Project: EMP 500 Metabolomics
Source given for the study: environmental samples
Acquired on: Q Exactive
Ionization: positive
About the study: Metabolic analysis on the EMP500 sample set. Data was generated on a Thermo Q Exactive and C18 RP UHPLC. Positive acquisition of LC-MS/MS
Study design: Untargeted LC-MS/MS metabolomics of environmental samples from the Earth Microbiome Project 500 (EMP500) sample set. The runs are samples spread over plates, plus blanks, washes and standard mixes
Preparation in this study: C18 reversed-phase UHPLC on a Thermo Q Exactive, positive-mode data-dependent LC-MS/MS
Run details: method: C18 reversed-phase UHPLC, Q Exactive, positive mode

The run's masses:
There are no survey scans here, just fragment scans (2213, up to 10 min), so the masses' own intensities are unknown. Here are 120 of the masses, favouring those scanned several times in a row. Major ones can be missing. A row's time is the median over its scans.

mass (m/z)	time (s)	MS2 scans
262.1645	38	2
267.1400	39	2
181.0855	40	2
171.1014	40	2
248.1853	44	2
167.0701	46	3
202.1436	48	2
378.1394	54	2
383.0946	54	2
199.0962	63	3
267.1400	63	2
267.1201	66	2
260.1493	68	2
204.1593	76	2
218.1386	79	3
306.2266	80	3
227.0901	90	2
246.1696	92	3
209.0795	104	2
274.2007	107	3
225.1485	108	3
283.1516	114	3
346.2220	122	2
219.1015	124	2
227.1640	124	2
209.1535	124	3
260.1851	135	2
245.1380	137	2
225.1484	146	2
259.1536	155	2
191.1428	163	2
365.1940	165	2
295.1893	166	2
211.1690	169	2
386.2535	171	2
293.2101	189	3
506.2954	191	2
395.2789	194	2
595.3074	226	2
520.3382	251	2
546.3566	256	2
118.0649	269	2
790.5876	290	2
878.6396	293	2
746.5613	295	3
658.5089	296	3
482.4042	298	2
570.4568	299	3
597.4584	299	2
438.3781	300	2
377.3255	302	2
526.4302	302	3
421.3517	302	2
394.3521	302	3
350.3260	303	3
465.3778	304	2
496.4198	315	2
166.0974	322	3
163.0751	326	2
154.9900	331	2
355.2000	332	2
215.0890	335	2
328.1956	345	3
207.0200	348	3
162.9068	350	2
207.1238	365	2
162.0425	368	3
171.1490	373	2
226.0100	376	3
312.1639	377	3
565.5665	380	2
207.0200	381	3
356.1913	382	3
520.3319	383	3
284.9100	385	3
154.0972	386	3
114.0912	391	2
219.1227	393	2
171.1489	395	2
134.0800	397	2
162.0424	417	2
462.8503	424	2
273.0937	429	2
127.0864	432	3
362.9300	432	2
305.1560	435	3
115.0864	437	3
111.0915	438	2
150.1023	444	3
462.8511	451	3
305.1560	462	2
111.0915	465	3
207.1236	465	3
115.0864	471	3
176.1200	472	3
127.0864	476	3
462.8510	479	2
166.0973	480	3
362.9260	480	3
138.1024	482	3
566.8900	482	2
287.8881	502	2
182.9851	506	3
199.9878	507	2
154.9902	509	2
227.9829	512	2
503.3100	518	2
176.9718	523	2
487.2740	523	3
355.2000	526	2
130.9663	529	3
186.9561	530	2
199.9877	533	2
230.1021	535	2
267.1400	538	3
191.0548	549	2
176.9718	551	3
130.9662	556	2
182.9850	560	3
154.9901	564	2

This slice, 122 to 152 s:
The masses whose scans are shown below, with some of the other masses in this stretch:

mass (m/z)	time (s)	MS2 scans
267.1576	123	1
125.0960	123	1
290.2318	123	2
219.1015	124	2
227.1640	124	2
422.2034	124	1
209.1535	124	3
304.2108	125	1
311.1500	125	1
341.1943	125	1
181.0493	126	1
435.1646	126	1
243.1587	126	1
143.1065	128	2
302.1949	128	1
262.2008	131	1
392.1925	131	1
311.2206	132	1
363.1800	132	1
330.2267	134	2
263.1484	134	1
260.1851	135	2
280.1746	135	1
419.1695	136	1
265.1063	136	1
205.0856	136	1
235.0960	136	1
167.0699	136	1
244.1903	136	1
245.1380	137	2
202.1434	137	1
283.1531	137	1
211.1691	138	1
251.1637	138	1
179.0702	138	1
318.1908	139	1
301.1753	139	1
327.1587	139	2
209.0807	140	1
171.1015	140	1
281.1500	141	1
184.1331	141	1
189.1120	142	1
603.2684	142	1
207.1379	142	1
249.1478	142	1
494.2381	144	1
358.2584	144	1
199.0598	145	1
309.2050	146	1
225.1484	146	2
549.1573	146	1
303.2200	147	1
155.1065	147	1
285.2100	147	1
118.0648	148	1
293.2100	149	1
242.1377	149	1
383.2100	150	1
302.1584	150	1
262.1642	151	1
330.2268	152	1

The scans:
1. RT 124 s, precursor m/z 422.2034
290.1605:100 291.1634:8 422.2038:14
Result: Best ion formula, uncertain: C18H32NO10+. This scan alone may not settle the call.
Annotated peaks: 422.2038: C18H32NO10+ (precursor); 290.1605: C13H24NO6+

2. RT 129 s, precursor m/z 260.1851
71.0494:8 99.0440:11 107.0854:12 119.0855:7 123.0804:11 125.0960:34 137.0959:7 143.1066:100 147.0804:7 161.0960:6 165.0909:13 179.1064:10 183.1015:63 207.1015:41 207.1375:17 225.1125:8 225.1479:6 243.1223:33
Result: Likely formula C13H22O4 ([M+NH4]+, ion C13H26NO4+).
Annotated peaks: 225.1479: C13H21O3+ loss of H2O + NH3; 207.1375: C13H19O2+ loss of 2 H2O + NH3; 183.1015: C10H15O3+; 179.1064: C11H15O2+; 165.0909: C10H13O2+; 161.0960: C11H13O+; 147.0804: C10H11O+; 143.1066: C8H15O2+; 137.0959: C9H13O+; 125.0960: C8H13O+; 123.0804: C8H11O+; 119.0855: C9H11+; 107.0854: C8H11+; 99.0440: C5H7O2+; 71.0494: C4H7O+

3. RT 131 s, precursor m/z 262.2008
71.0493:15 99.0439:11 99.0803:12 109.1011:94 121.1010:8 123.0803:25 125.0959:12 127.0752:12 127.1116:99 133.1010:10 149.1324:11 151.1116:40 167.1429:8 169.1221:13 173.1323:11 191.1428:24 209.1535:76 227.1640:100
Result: Likely formula C13H24O4 ([M+NH4]+, ion C13H28NO4+).
Candidates for C13H24O4 [M+NH4]+, with the chance of each: CC(=O)CCC(O)C1(C)CCC(C(C)(C)O)O1 (11%); none of these (89%)
Annotated peaks: 227.1640: C13H23O3+ loss of H2O + NH3; 209.1535: C13H21O2+ loss of 2 H2O + NH3; 191.1428: C13H19O+; 173.1323: C13H17+; 169.1221: C10H17O2+; 167.1429: C11H19O+; 151.1116: C10H15O+; 149.1324: C11H17+; 133.1010: C10H13+; 127.1116: C8H15O+; 127.0752: C7H11O2+; 125.0959: C8H13O+; 123.0803: C8H11O+; 121.1010: C9H13+; 109.1011: C8H13+; 99.0803: C6H11O+; 99.0439: C5H7O2+; 71.0493: C4H7O+

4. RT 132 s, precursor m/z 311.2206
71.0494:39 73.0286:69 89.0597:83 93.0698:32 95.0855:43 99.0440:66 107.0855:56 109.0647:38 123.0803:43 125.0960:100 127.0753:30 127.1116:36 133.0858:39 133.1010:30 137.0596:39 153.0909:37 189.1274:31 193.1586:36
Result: The ion is C18H31O4+.
Annotated peaks: 193.1586: C13H21O+; 153.0909: C9H13O2+; 137.0596: C8H9O2+; 133.1010: C10H13+; 127.1116: C8H15O+; 127.0753: C7H11O2+; 125.0960: C8H13O+; 123.0803: C8H11O+; 109.0647: C7H9O+; 107.0855: C8H11+; 99.0440: C5H7O2+; 95.0855: C7H11+; 93.0698: C7H9+; 73.0286: C3H5O2+; 71.0494: C4H7O+

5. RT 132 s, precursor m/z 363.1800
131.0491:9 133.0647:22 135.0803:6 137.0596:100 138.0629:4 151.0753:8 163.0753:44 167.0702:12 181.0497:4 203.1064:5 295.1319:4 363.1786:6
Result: The ion is C20H27O6+.
Annotated peaks: 363.1786: C20H27O6+ (precursor); 295.1319: C19H19O3+; 203.1064: C13H15O2+; 181.0497: C9H9O4+; 167.0702: C9H11O3+; 163.0753: C10H11O2+; 151.0753: C9H11O2+; 137.0596: C8H9O2+; 135.0803: C9H11O+; 133.0647: C9H9O+; 131.0491: C9H7O+

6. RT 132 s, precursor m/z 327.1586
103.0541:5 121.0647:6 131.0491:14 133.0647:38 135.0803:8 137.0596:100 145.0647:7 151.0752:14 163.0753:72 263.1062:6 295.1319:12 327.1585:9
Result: The ion is C20H23O4+.
Annotated peaks: 327.1585: C20H23O4+ (precursor); 295.1319: C19H19O3+ loss of CH4O; 263.1062: C18H15O2+; 163.0753: C10H11O2+; 151.0752: C9H11O2+; 145.0647: C10H9O+; 137.0596: C8H9O2+; 135.0803: C9H11O+; 133.0647: C9H9O+; 131.0491: C9H7O+; 121.0647: C8H9O+; 103.0541: C8H7+

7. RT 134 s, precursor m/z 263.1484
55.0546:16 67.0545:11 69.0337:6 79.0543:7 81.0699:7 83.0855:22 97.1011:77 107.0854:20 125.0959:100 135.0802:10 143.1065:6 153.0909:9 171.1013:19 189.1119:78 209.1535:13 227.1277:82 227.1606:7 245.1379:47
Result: Level 3: C12H22O6 | [M+H]+ | MG 9:1;O2 or isomer. Compound class: monoacylglycerol.
Annotated peaks: 245.1379: C12H21O5+ loss of H2O; 227.1277: C12H19O4+ loss of 2 H2O; 189.1119: C9H17O4+ loss of C3H6O2; 171.1013: C9H15O3+ loss of C3H8O3; 153.0909: C9H13O2+; 143.1065: C8H15O2+; 135.0802: C9H11O+; 125.0959: C8H13O+; 107.0854: C8H11+; 97.1011: C7H13+; 83.0855: C6H11+; 81.0699: C6H9+; 79.0543: C6H7+; 69.0337: C4H5O+; 67.0545: C5H7+; 55.0546: C4H7+

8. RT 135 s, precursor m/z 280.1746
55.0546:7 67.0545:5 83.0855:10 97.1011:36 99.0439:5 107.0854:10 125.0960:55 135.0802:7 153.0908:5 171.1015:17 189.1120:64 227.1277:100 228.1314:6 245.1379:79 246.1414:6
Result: Comes out with scan 7, and the two masses fit one molecule, C12H22O6, as [M+H]+ there and [M+NH4]+ here. That would make the ion C12H26NO6+.
Annotated peaks: 245.1379: C12H21O5+ loss of H2O + NH3; 227.1277: C12H19O4+ loss of 2 H2O + NH3; 189.1120: C9H17O4+ loss of C3H9NO2; 171.1015: C9H15O3+; 153.0908: C9H13O2+; 135.0802: C9H11O+; 125.0960: C8H13O+; 107.0854: C8H11+; 99.0439: C5H7O2+; 97.1011: C7H13+; 83.0855: C6H11+; 67.0545: C5H7+; 55.0546: C4H7+

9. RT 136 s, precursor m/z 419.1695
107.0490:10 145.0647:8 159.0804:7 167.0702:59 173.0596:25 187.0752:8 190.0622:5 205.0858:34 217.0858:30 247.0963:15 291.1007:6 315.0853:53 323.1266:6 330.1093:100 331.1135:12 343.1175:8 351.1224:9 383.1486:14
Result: [M+H]+ of C22H26O8. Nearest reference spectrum syringaresinol, COc1cc(C2OCC3C(c4cc(OC)c(O)c(OC)c4)OCC23)cc(OC)c1O; the fit is partial, so an isomer is as likely. Class: Lignans, neolignans and related compounds / Furanoid lignans.
Annotated peaks: 351.1224: C21H19O5+; 343.1175: C19H19O6+ loss of C3H8O2; 330.1093: C18H18O6+•; 315.0853: C17H15O6+; 291.1007: C19H15O3+; 247.0963: C14H15O4+; 217.0858: C13H13O3+; 205.0858: C12H13O3+; 187.0752: C12H11O2+; 173.0596: C11H9O2+; 167.0702: C9H11O3+; 145.0647: C10H9O+; 107.0490: C7H7O+

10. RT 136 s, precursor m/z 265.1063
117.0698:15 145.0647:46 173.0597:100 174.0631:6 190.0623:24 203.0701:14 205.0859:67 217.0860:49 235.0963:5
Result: The ion is C14H17O5+.
Annotated peaks: 235.0963: C13H15O4+ loss of CH2O; 217.0860: C13H13O3+ loss of CH4O2; 205.0859: C12H13O3+ loss of C2H4O2; 203.0701: C12H11O3+ loss of C2H6O2; 190.0623: C11H10O3+•; 173.0597: C11H9O2+ loss of C3H8O3; 145.0647: C10H9O+; 117.0698: C9H9+

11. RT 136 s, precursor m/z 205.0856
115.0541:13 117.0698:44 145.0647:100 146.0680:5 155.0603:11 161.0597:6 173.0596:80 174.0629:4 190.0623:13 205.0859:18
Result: The ion is C12H13O3+.
Annotated peaks: 205.0859: C12H13O3+ (precursor); 190.0623: C11H10O3+•; 173.0596: C11H9O2+ loss of CH4O; 161.0597: C10H9O2+ loss of C2H4O; 145.0647: C10H9O+ loss of C2H4O2; 117.0698: C9H9+ loss of C3H4O3; 115.0541: C9H7+ loss of C3H6O3

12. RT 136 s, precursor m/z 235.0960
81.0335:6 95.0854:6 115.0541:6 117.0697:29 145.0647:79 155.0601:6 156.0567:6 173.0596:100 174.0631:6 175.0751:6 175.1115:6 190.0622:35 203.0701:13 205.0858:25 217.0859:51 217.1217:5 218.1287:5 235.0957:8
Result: The ion is C13H15O4+.
Annotated peaks: 235.0957: C13H15O4+ (precursor); 217.0859: C13H13O3+ loss of H2O; 205.0858: C12H13O3+ loss of CH2O; 203.0701: C12H11O3+ loss of CH4O; 190.0622: C11H10O3+•; 175.0751: C11H11O2+ loss of C2H4O2; 173.0596: C11H9O2+ loss of C2H6O2; 145.0647: C10H9O+ loss of C3H6O3; 117.0697: C9H9+; 115.0541: C9H7+; 95.0854: C7H11+; 81.0335: C5H5O+

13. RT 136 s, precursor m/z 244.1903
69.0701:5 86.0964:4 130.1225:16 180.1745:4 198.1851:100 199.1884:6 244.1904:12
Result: Likely formula C13H25NO3 ([M+H]+, ion C13H26NO3+).
Annotated peaks: 244.1904: C13H26NO3+ (precursor); 198.1851: C12H24NO+ loss of CH2O2; 180.1745: C12H22N+ loss of CH2O2 + H2O; 130.1225: C7H16NO+; 86.0964: C5H12N+; 69.0701: C5H9+

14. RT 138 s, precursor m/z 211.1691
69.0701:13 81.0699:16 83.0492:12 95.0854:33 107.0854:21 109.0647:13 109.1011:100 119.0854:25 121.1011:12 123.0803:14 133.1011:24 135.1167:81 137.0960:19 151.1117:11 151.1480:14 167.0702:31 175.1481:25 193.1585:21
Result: Likely formula C13H22O2 ([M+H]+, ion C13H23O2+).
Annotated peaks: 193.1585: C13H21O+ loss of H2O; 175.1481: C13H19+ loss of 2 H2O; 151.1480: C11H19+ loss of C2H4O2; 151.1117: C10H15O+ loss of C3H8O; 137.0960: C9H13O+ loss of C4H10O; 135.1167: C10H15+ loss of C3H8O2; 133.1011: C10H13+; 123.0803: C8H11O+ loss of C5H12O; 121.1011: C9H13+ loss of C4H10O2; 109.1011: C8H13+; 109.0647: C7H9O+; 107.0854: C8H11+; 95.0854: C7H11+; 83.0492: C5H7O+; 81.0699: C6H9+; 69.0701: C5H9+

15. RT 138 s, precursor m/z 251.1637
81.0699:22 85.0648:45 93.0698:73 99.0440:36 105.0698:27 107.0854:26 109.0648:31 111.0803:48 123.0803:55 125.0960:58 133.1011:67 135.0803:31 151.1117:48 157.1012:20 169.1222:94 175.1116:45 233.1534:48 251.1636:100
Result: The ion is C15H23O3+.
Annotated peaks: 251.1636: C15H23O3+ (precursor); 233.1534: C15H21O2+ loss of H2O; 175.1116: C12H15O+ loss of C3H8O2; 169.1222: C10H17O2+ loss of C5H6O; 157.1012: C12H13+; 151.1117: C10H15O+; 135.0803: C9H11O+; 133.1011: C10H13+; 125.0960: C8H13O+; 123.0803: C8H11O+; 111.0803: C7H11O+; 109.0648: C7H9O+; 107.0854: C8H11+; 105.0698: C8H9+; 99.0440: C5H7O2+; 93.0698: C7H9+; 85.0648: C5H9O+; 81.0699: C6H9+

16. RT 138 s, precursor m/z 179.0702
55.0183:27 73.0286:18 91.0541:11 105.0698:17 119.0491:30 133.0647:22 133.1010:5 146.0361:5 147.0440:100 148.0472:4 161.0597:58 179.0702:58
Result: Level 2: Coniferyl aldehyde | C10H10O3 | [M+H]+ | C(=O)C=Cc1ccc(O)c(OC)c1.
Annotated peaks: 179.0702: C10H11O3+ (precursor); 161.0597: C10H9O2+ loss of H2O; 147.0440: C9H7O2+ coumaroyl acylium; 133.0647: C9H9O+ loss of CH2O2; 119.0491: C8H7O+ loss of C2H4O2; 105.0698: C8H9+ loss of C2H2O3; 91.0541: C7H7+ benzyl/tropylium; 55.0183: C3H3O+

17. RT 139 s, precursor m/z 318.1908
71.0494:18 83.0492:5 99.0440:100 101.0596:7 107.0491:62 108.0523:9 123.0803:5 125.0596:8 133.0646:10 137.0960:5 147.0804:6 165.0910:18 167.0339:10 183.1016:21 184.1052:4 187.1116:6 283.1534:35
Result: Likely formula C15H24O6 ([M+NH4]+, ion C15H28NO6+).
Annotated peaks: 283.1534: C15H23O5+ loss of H2O + NH3; 187.1116: C13H15O+; 183.1016: C10H15O3+; 167.0339: C8H7O4+; 165.0910: C10H13O2+; 147.0804: C10H11O+; 137.0960: C9H13O+; 133.0646: C9H9O+; 125.0596: C7H9O2+; 123.0803: C8H11O+; 107.0491: C7H7O+; 101.0596: C5H9O2+; 99.0440: C5H7O2+; 83.0492: C5H7O+; 71.0494: C4H7O+

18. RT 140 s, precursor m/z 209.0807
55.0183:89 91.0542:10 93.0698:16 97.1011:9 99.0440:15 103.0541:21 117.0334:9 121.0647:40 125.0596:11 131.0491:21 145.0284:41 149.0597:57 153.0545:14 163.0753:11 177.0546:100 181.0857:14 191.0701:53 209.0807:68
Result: Level 3: C11H12O4 | [M+H]+ | Sinapaldehyde or isomer | COc1cc(C=CC=O)cc(OC)c1O.
Annotated peaks: 209.0807: C11H13O4+ (precursor); 191.0701: C11H11O3+ loss of H2O; 177.0546: C10H9O3+ loss of CH4O; 153.0545: C8H9O3+ loss of C3H4O; 149.0597: C9H9O2+ loss of C2H4O2; 145.0284: C9H5O2+; 131.0491: C9H7O+ loss of C2H6O3; 121.0647: C8H9O+ loss of C3H4O3; 117.0334: C8H5O+ loss of C3H8O3; 103.0541: C8H7+; 93.0698: C7H9+; 91.0542: C7H7+; 55.0183: C3H3O+

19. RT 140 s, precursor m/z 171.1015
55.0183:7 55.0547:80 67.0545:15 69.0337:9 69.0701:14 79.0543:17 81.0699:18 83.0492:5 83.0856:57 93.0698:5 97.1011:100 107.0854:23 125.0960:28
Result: The ion is C9H15O3+. Likely class: Lactones.
Annotated peaks: 125.0960: C8H13O+ loss of CH2O2; 107.0854: C8H11+ loss of CH2O2 + H2O; 97.1011: C7H13+ loss of C2H2O3; 93.0698: C7H9+ loss of C2H6O3; 83.0856: C6H11+ loss of C3H4O3; 83.0492: C5H7O+ loss of C4H8O2; 81.0699: C6H9+ loss of C3H6O3; 79.0543: C6H7+ loss of C3H8O3; 69.0701: C5H9+; 69.0337: C4H5O+; 67.0545: C5H7+; 55.0547: C4H7+; 55.0183: C3H3O+

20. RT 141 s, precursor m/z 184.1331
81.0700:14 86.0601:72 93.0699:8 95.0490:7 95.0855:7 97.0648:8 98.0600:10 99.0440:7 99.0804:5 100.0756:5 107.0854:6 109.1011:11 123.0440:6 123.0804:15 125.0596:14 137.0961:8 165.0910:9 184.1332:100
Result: The ion is C10H18NO2+.
Annotated peaks: 184.1332: C10H18NO2+ (precursor); 137.0961: C9H13O+ loss of CH5NO; 125.0596: C7H9O2+ loss of C3H9N; 123.0804: C8H11O+ loss of C2H7NO; 109.1011: C8H13+ loss of C2H5NO2; 107.0854: C8H11+ loss of C2H7NO2; 100.0756: C5H10NO+ loss of C5H8O; 99.0804: C6H11O+ loss of C4H7NO; 99.0440: C5H7O2+ loss of C5H11N; 98.0600: C5H8NO+ loss of C5H10O; 97.0648: C6H9O+ loss of C4H9NO; 95.0855: C7H11+ loss of C3H7NO2; 95.0490: C6H7O+ loss of C4H11NO; 93.0699: C7H9+ loss of C3H9NO2; 86.0601: C4H8NO+ loss of C6H10O; 81.0700: C6H9+

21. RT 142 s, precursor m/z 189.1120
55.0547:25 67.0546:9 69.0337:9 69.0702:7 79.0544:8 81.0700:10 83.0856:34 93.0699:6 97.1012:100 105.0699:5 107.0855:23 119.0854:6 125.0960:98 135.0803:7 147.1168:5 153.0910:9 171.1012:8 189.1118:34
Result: Putatively Azelaic acid (C9H16O4, [M+H]+): O=C(O)CCCCCCCC(=O)O. Belongs to Lipids and lipid-like molecules > Fatty Acyls.
Annotated peaks: 189.1118: C9H17O4+ (precursor); 171.1012: C9H15O3+ loss of H2O; 153.0910: C9H13O2+ loss of 2 H2O; 135.0803: C9H11O+ loss of 3 H2O; 125.0960: C8H13O+ loss of CH2O2 + H2O; 107.0855: C8H11+; 97.1012: C7H13+ loss of C2H4O4; 93.0699: C7H9+; 83.0856: C6H11+; 81.0700: C6H9+; 79.0544: C6H7+; 69.0702: C5H9+; 69.0337: C4H5O+; 67.0546: C5H7+; 55.0547: C4H7+

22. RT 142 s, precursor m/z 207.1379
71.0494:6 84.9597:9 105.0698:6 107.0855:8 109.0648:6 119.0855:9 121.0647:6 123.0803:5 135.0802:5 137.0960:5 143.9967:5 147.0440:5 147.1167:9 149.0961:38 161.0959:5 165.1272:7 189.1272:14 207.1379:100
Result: The ion is C13H19O2+.
Annotated peaks: 207.1379: C13H19O2+ (precursor); 189.1272: C13H17O+ loss of H2O; 165.1272: C11H17O+ loss of C2H2O; 161.0959: C11H13O+ loss of C2H6O; 149.0961: C10H13O+ loss of C3H6O; 147.1167: C11H15+ loss of C2H4O2; 137.0960: C9H13O+ loss of C4H6O; 135.0802: C9H11O+ loss of C4H8O; 123.0803: C8H11O+ loss of C5H8O; 121.0647: C8H9O+ loss of C5H10O; 119.0855: C9H11+ loss of C4H8O2; 109.0648: C7H9O+ loss of C6H10O; 107.0855: C8H11+; 105.0698: C8H9+; 71.0494: C4H7O+

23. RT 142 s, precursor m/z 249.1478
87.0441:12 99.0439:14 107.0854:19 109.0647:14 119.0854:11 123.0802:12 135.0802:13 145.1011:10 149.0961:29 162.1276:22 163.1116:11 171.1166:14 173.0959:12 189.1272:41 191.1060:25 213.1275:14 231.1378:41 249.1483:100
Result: The ion is C15H21O3+.
Annotated peaks: 249.1483: C15H21O3+ (precursor); 231.1378: C15H19O2+ loss of H2O; 213.1275: C15H17O+ loss of 2 H2O; 191.1060: C12H15O2+ loss of C3H6O; 189.1272: C13H17O+ loss of C2H4O2; 173.0959: C12H13O+ loss of C3H8O2; 171.1166: C13H15+ loss of C2H6O3; 163.1116: C11H15O+ loss of C4H6O2; 149.0961: C10H13O+; 145.1011: C11H13+; 135.0802: C9H11O+; 123.0802: C8H11O+; 119.0854: C9H11+; 109.0647: C7H9O+; 107.0854: C8H11+; 99.0439: C5H7O2+; 87.0441: C4H7O2+

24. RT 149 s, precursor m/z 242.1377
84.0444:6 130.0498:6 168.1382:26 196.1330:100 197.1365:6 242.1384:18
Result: Likely formula C12H19NO4 ([M+H]+, ion C12H20NO4+). Likely class: Carboxylic acids and derivatives.
Annotated peaks: 242.1384: C12H20NO4+ (precursor); 196.1330: C11H18NO2+ loss of CH2O2; 168.1382: C10H18NO+ loss of C2H2O3; 130.0498: C5H8NO3+; 84.0444: C4H6NO+

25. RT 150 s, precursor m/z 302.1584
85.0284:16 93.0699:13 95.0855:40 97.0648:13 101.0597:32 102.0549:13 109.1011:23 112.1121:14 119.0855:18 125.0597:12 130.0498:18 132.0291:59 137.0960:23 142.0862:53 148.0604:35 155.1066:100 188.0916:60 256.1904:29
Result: Likely formula C14H23NO6 ([M+H]+, ion C14H24NO6+). Likely class: Carboxylic acids and derivatives.
Annotated peaks: 188.0916: C8H14NO4+; 155.1066: C9H15O2+; 148.0604: C5H10NO4+; 142.0862: C7H12NO2+; 137.0960: C9H13O+; 132.0291: C4H6NO4+; 130.0498: C5H8NO3+; 125.0597: C7H9O2+; 119.0855: C9H11+; 112.1121: C7H14N+; 109.1011: C8H13+; 102.0549: C4H8NO2+; 101.0597: C5H9O2+; 97.0648: C6H9O+; 95.0855: C7H11+; 93.0699: C7H9+; 85.0284: C4H5O2+

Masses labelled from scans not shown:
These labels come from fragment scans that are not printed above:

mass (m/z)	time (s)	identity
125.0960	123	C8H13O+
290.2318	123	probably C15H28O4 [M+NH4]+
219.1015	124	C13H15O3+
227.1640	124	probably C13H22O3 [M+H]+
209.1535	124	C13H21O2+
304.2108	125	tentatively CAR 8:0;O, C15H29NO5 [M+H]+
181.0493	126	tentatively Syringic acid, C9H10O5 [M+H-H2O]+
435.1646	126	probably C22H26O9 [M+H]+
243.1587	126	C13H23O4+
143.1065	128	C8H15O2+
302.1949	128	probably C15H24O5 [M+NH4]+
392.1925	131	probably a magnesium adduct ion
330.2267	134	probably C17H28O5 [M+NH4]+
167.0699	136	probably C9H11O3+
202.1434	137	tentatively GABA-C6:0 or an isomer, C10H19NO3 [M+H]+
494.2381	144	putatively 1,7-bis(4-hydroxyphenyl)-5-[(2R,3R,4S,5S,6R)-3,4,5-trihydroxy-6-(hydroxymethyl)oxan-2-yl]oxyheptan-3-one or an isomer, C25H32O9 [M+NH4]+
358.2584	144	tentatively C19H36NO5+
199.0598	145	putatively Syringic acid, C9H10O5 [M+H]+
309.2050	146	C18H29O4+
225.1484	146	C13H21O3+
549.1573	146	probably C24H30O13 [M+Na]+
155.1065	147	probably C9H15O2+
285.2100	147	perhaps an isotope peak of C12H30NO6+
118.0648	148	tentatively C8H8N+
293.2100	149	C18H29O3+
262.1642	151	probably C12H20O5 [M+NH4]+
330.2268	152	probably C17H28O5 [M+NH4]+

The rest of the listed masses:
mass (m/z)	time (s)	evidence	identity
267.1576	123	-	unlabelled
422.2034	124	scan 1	tentatively C18H32NO10+
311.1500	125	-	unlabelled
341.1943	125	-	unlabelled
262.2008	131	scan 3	probably C13H24O4 [M+NH4]+
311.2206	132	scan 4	C18H31O4+
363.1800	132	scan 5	C20H27O6+
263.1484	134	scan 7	tentatively MG 9:1;O2 or an isomer, C12H22O6 [M+H]+
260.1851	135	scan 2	probably C13H22O4 [M+NH4]+
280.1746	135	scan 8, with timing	probably [M+NH4]+ of the molecule that gives 263.1484 (tentatively MG 9:1;O2 or an isomer)
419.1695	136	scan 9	tentatively syringaresinol or an isomer, C22H26O8 [M+H]+
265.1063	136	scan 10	C14H17O5+
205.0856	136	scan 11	C12H13O3+
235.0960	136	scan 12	C13H15O4+
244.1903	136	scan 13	probably C13H25NO3 [M+H]+
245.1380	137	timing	probably [M+H-H2O]+ of the molecule that gives 263.1484 (tentatively MG 9:1;O2 or an isomer)
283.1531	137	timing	probably [M+H-H2O]+ of the molecule that gives 318.1908 (C15H24O6)
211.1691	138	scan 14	probably C13H22O2 [M+H]+
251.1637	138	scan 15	C15H23O3+
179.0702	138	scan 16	putatively Coniferyl aldehyde, C10H10O3 [M+H]+
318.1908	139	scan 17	probably C15H24O6 [M+NH4]+
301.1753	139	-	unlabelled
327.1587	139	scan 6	C20H23O4+
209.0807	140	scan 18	tentatively Sinapaldehyde or an isomer, C11H12O4 [M+H]+
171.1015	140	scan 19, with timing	probably [M+H-H2O]+ of the molecule that gives 189.1120 (putatively Azelaic acid)
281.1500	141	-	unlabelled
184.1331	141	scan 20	C10H18NO2+
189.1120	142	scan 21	putatively Azelaic acid, C9H16O4 [M+H]+
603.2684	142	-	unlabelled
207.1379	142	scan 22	C13H19O2+
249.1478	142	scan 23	C15H21O3+
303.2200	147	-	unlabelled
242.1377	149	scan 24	probably C12H19NO4 [M+H]+
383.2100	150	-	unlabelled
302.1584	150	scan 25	probably C14H23NO6 [M+H]+

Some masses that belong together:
- At 134 s, 3 masses probably come from one molecule, tentatively MG 9:1;O2 or an isomer (C12H22O6): 263.1484 [M+H]+, 280.1746 [M+NH4]+ and 245.1380 [M+H-H2O]+.
- At 139 s, 2 masses probably come from one molecule, C15H24O6: 318.1908 [M+NH4]+ and 283.1531 [M+H-H2O]+.
- At 142 s, 2 masses probably come from one molecule, putatively Azelaic acid (C9H16O4): 189.1120 [M+H]+ and 171.1015 [M+H-H2O]+.